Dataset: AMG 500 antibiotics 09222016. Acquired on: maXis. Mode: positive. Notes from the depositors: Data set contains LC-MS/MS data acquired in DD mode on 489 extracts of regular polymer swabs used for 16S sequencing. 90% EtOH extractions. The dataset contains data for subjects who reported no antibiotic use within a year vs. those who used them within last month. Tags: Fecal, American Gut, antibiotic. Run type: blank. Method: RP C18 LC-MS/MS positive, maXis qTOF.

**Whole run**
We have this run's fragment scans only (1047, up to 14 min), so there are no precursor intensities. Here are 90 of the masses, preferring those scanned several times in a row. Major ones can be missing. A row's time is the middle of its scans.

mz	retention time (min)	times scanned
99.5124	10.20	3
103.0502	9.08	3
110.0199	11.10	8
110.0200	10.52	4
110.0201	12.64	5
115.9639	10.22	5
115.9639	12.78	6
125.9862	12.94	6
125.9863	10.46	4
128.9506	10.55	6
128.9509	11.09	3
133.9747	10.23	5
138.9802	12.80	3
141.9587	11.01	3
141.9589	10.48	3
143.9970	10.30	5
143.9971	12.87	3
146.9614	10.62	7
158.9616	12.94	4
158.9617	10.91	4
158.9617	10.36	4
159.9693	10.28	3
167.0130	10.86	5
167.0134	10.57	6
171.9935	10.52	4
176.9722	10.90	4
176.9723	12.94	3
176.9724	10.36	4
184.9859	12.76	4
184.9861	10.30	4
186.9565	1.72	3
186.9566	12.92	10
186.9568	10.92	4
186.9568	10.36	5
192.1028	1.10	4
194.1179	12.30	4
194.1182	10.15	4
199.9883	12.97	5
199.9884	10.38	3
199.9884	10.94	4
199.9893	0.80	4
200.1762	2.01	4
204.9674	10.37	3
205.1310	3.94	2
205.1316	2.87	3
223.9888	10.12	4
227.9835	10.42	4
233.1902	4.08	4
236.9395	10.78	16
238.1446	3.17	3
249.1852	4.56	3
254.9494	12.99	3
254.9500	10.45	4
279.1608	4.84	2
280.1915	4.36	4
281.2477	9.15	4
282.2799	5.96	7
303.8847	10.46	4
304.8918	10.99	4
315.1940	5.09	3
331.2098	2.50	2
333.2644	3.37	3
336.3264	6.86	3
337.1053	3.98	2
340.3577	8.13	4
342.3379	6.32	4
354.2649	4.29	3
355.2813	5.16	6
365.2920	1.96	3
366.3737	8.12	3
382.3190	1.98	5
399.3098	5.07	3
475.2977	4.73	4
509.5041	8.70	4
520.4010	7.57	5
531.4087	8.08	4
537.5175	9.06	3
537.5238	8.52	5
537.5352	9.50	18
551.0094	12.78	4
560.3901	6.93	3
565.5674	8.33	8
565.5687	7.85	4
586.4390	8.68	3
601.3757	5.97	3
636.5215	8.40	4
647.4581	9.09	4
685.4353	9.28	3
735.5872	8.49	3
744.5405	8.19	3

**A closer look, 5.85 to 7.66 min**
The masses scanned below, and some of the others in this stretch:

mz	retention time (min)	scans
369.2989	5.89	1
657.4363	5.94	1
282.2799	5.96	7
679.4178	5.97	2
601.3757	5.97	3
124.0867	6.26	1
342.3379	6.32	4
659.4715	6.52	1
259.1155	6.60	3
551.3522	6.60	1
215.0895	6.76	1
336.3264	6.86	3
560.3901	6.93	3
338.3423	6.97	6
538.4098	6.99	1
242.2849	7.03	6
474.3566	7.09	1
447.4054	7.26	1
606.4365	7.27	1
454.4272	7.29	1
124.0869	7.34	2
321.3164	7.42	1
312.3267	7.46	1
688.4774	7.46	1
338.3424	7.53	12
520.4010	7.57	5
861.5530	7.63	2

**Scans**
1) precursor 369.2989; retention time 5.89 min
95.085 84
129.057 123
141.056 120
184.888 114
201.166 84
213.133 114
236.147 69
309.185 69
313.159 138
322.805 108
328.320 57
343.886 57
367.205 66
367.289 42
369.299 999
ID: Best ion formula, uncertain: C20H42NaO4+. This ion alone may not settle the call.

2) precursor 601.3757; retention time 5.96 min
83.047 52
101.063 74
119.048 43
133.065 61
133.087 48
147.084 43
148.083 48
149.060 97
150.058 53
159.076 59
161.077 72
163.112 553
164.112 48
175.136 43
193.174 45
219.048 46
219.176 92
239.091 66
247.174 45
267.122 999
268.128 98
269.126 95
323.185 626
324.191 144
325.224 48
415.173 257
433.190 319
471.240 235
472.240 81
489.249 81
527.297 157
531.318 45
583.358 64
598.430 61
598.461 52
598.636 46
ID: Best ion formula, uncertain: C35H53O8+.
Ranked candidates for C35H52O8 [M+H]+: CC(C)(C)c1cc(CCC(=O)OCC(CO)(CO)COC(=O)CCc2cc(C(C)(C)C)c(O)c(C(C)(C)C)c2)ccc1O (in silico) (0.13); something else (0.87)
Assigned peaks: 133.065 = C9H9O+; 149.060 = C9H9O2+; 163.112 = C11H15O+; 239.091 = C12H15O5+; 267.122 = C14H19O5+; 323.185 = C18H27O5+; 324.191 = C18H28O5+•; 415.173 = C23H27O7+; 471.240 = C27H35O7+; 489.249 = C27H37O8+; 527.297 = C31H43O7+ (loss of C4H10O)

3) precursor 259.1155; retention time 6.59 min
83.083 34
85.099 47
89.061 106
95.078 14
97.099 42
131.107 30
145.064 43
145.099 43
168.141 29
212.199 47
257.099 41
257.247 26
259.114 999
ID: Losses from the precursor: C6H8O6 to 83.083. No formula scored well. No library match.

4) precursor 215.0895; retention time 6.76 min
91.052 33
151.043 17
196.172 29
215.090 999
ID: Best ion formula, uncertain: C8H16NaO5+.

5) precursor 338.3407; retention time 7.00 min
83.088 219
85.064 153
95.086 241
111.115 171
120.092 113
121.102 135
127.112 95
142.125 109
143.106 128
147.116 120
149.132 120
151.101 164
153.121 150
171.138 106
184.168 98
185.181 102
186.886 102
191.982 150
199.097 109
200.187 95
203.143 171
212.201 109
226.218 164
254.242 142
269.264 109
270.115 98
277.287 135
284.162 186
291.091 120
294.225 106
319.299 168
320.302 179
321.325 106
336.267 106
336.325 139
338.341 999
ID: Composition C22H44NO+; not identified further. A better scan would help confirm this. Some main peaks are unassigned, so the spectrum may be mixed.

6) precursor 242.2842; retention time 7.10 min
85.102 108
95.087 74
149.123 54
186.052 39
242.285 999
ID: Composition C16H36N+; not identified further.

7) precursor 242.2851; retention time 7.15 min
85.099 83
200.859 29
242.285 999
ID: Composition C16H36N+; not identified further. A better scan would help confirm this.

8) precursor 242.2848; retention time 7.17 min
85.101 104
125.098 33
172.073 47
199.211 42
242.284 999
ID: Composition C16H36N+; not identified further.

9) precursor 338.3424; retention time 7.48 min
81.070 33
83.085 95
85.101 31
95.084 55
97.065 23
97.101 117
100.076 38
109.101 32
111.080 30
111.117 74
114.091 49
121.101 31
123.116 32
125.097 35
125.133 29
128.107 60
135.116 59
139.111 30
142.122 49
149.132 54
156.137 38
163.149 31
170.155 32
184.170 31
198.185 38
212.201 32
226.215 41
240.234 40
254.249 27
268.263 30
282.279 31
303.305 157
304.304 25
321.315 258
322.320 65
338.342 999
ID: A weak lead: FA 22:1 amide, C22H43NO, [M+H]+.
Assigned peaks: 81.070 = C6H9+; 83.085 = C6H11+; 85.101 = C6H13+; 97.065 = C6H9O+; 97.101 = C7H13+; 100.076 = C5H10NO+; 109.101 = C8H13+; 111.080 = C7H11O+; 111.117 = C8H15+; 114.091 = C6H12NO+; 121.101 = C9H13+; 123.116 = C9H15+; 125.097 = C8H13O+; 125.133 = C9H17+; 128.107 = C7H14NO+; 135.116 = C10H15+; 139.111 = C9H15O+; 142.122 = C8H16NO+; 149.132 = C11H17+; 163.149 = C12H19+; 184.170 = C11H22NO+; 198.185 = C12H24NO+; 212.201 = C13H26NO+; 226.215 = C14H28NO+; 254.249 = C16H32NO+ (loss of C6H12); 268.263 = C17H34NO+ (loss of C5H10); 282.279 = C18H36NO+ (loss of C4H8); 303.305 = C22H39+ (loss of H2O + NH3); 321.315 = C22H41O+ (loss of NH3); 338.342 = C22H44NO+ precursor

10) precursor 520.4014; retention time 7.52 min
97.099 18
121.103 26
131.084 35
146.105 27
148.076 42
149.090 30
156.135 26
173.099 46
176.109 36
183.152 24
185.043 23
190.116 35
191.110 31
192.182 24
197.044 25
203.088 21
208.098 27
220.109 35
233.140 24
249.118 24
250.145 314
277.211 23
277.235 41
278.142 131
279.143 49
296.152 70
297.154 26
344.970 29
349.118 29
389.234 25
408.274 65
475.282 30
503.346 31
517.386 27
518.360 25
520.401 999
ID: Best ion formula, uncertain: C31H54NO5+. A better scan would help confirm this.
Assigned peaks: 148.076 = C9H10NO+; 197.044 = C9H9O5+; 220.109 = C13H16O3+•; 250.145 = C14H20NO3+; 408.274 = C23H38NO5+; 520.401 = C31H54NO5+ precursor

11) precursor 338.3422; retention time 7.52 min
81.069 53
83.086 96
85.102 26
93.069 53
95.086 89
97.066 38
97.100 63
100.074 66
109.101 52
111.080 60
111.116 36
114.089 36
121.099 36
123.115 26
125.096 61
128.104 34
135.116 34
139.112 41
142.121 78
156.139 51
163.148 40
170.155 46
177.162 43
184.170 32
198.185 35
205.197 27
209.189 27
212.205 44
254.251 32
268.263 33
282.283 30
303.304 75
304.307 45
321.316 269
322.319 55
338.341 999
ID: A weak lead: FA 22:1 amide, C22H43NO, [M+H]+.
Assigned peaks: 81.069 = C6H9+; 83.086 = C6H11+; 85.102 = C6H13+; 93.069 = C7H9+; 95.086 = C7H11+; 97.066 = C6H9O+; 97.100 = C7H13+; 109.101 = C8H13+; 111.080 = C7H11O+; 111.116 = C8H15+; 125.096 = C8H13O+; 135.116 = C10H15+; 139.112 = C9H15O+; 156.139 = C9H18NO+; 163.148 = C12H19+; 170.155 = C10H20NO+; 184.170 = C11H22NO+; 198.185 = C12H24NO+; 209.189 = C14H25O+; 268.263 = C17H34NO+ (loss of C5H10); 303.304 = C22H39+ (loss of H2O + NH3); 321.316 = C22H41O+ (loss of NH3); 338.341 = C22H44NO+ precursor

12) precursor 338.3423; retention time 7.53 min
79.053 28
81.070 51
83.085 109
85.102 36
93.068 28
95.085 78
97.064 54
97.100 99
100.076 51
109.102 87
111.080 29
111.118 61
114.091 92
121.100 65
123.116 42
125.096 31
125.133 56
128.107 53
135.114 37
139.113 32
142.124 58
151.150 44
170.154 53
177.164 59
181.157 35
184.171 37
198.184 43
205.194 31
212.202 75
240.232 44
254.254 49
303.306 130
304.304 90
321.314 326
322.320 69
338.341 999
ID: A weak lead: FA 22:1 amide, C22H43NO, [M+H]+.
Assigned peaks: 79.053 = C6H7+; 81.070 = C6H9+; 83.085 = C6H11+; 85.102 = C6H13+; 95.085 = C7H11+; 97.064 = C6H9O+; 97.100 = C7H13+; 100.076 = C5H10NO+; 109.102 = C8H13+; 111.080 = C7H11O+; 114.091 = C6H12NO+; 121.100 = C9H13+; 123.116 = C9H15+; 125.096 = C8H13O+; 125.133 = C9H17+; 128.107 = C7H14NO+; 170.154 = C10H20NO+; 177.164 = C13H21+; 198.184 = C12H24NO+; 240.232 = C15H30NO+ (loss of C7H14); 303.306 = C22H39+ (loss of H2O + NH3); 321.314 = C22H41O+ (loss of NH3); 338.341 = C22H44NO+ precursor

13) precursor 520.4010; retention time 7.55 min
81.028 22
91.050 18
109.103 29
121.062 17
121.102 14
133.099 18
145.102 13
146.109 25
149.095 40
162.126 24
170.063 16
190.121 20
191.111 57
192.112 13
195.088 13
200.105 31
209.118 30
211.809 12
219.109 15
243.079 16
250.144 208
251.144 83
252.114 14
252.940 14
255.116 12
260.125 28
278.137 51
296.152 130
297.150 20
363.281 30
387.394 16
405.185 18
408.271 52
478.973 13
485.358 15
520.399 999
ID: Best ion formula, uncertain: C31H54NO5+. A better scan would help confirm this.
Assigned peaks: 121.102 = C9H13+; 146.109 = C11H14+•; 149.095 = C10H13O+; 190.121 = C12H16NO+; 209.118 = C12H17O3+; 250.144 = C14H20NO3+; 251.144 = C18H19O+; 278.137 = C15H20NO4+; 520.399 = C31H54NO5+ precursor

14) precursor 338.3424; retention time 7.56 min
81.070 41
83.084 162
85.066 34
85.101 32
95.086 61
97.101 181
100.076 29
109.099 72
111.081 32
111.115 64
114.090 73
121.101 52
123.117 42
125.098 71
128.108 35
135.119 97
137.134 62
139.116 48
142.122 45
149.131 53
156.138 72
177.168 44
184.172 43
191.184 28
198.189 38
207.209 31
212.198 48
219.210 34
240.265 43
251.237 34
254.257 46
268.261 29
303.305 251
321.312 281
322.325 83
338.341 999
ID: Composition C22H44NO+; not identified further. A better scan would help confirm this.

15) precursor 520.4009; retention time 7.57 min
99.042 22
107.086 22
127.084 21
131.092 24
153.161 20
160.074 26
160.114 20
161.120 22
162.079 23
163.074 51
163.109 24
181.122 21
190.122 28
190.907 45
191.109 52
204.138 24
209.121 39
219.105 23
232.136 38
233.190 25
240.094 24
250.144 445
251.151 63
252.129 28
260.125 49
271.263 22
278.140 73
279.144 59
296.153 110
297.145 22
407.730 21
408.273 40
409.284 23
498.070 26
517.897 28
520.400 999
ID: Best ion formula, uncertain: C31H54NO5+. A better scan would help confirm this.
Assigned peaks: 107.086 = C8H11+; 181.122 = C11H17O2+; 190.122 = C12H16NO+; 204.138 = C13H18NO+; 233.190 = C16H25O+; 250.144 = C14H20NO3+; 251.151 = C14H21NO3+•; 271.263 = C17H35O2+; 278.140 = C15H20NO4+; 408.273 = C23H38NO5+; 520.400 = C31H54NO5+ precursor

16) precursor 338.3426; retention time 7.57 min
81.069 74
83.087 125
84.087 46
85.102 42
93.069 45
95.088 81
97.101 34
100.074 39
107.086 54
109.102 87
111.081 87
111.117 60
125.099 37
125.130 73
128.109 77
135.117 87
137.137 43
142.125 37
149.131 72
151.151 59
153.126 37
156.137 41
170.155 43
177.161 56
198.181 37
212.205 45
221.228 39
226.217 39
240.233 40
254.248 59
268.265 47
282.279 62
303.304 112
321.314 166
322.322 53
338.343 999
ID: C22H44NO+; most likely C22H43NO as [M+H]+. No structure assigned.

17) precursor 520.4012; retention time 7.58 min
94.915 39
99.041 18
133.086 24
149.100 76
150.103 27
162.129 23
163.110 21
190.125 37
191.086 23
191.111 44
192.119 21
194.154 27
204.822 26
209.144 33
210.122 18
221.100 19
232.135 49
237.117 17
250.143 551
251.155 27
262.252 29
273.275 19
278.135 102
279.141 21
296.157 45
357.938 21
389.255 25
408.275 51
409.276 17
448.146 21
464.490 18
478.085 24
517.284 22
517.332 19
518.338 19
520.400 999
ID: Best ion formula, uncertain: C31H54NO5+. A better scan would help confirm this.
Assigned peaks: 162.129 = C11H16N+; 191.086 = C15H11+; 194.154 = C12H20NO+; 250.143 = C14H20NO3+; 262.252 = C18H32N+; 408.275 = C23H38NO5+; 520.400 = C31H54NO5+ precursor

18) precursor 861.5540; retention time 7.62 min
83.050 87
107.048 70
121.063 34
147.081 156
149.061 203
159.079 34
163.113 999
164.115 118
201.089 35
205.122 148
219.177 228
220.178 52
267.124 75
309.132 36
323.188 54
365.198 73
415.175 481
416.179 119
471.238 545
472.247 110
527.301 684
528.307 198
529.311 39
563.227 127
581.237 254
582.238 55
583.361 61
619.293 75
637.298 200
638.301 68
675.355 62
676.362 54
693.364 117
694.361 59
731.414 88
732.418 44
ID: No formula scored well. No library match.

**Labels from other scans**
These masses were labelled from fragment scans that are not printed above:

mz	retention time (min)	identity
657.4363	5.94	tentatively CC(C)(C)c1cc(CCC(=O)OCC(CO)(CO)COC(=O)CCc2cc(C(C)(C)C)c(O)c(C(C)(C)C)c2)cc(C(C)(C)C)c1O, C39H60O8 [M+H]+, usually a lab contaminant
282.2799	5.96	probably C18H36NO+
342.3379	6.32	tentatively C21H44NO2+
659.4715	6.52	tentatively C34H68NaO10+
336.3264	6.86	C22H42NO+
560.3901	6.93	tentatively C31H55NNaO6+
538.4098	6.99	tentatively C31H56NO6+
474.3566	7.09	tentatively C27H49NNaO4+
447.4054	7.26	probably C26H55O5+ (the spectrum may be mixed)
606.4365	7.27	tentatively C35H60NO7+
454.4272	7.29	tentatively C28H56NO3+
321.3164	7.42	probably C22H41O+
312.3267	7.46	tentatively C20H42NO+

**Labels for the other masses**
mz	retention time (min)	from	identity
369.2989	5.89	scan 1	tentatively C20H42NaO4+
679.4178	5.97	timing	probably [M+Na]+ of the molecule that gives 657.4363 (C39H60O8), usually a lab contaminant
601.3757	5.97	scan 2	tentatively C35H53O8+
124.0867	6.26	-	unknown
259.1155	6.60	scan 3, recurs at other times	unknown (perhaps background, or a peak's tail)
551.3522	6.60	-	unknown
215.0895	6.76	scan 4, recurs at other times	tentatively C8H16NaO5+ (perhaps background, or a peak's tail)
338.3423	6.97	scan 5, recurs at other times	probably C22H44NO+ (the spectrum may be mixed) (perhaps background, or a peak's tail)
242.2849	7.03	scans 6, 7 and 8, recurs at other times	probably C16H36N+ (perhaps background, or a peak's tail)
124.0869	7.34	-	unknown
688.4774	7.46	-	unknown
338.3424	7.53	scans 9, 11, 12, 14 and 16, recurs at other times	tentatively FA 22:1 amide, C22H43NO [M+H]+, usually a lab contaminant (perhaps background, or a peak's tail)
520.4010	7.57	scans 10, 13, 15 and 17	tentatively C31H54NO5+
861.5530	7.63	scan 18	unknown

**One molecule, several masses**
- At 5.94 min, 2 masses probably come from one molecule, tentatively CC(C)(C)c1cc(CCC(=O)OCC(CO)(CO)COC(=O)CCc2cc(C(C)(C)C)c(O)c(C(C)(C)C)c2)cc(C(C)(C)C)c1O (C39H60O8), usually a lab contaminant: 657.4363 [M+H]+ and 679.4178 [M+Na]+.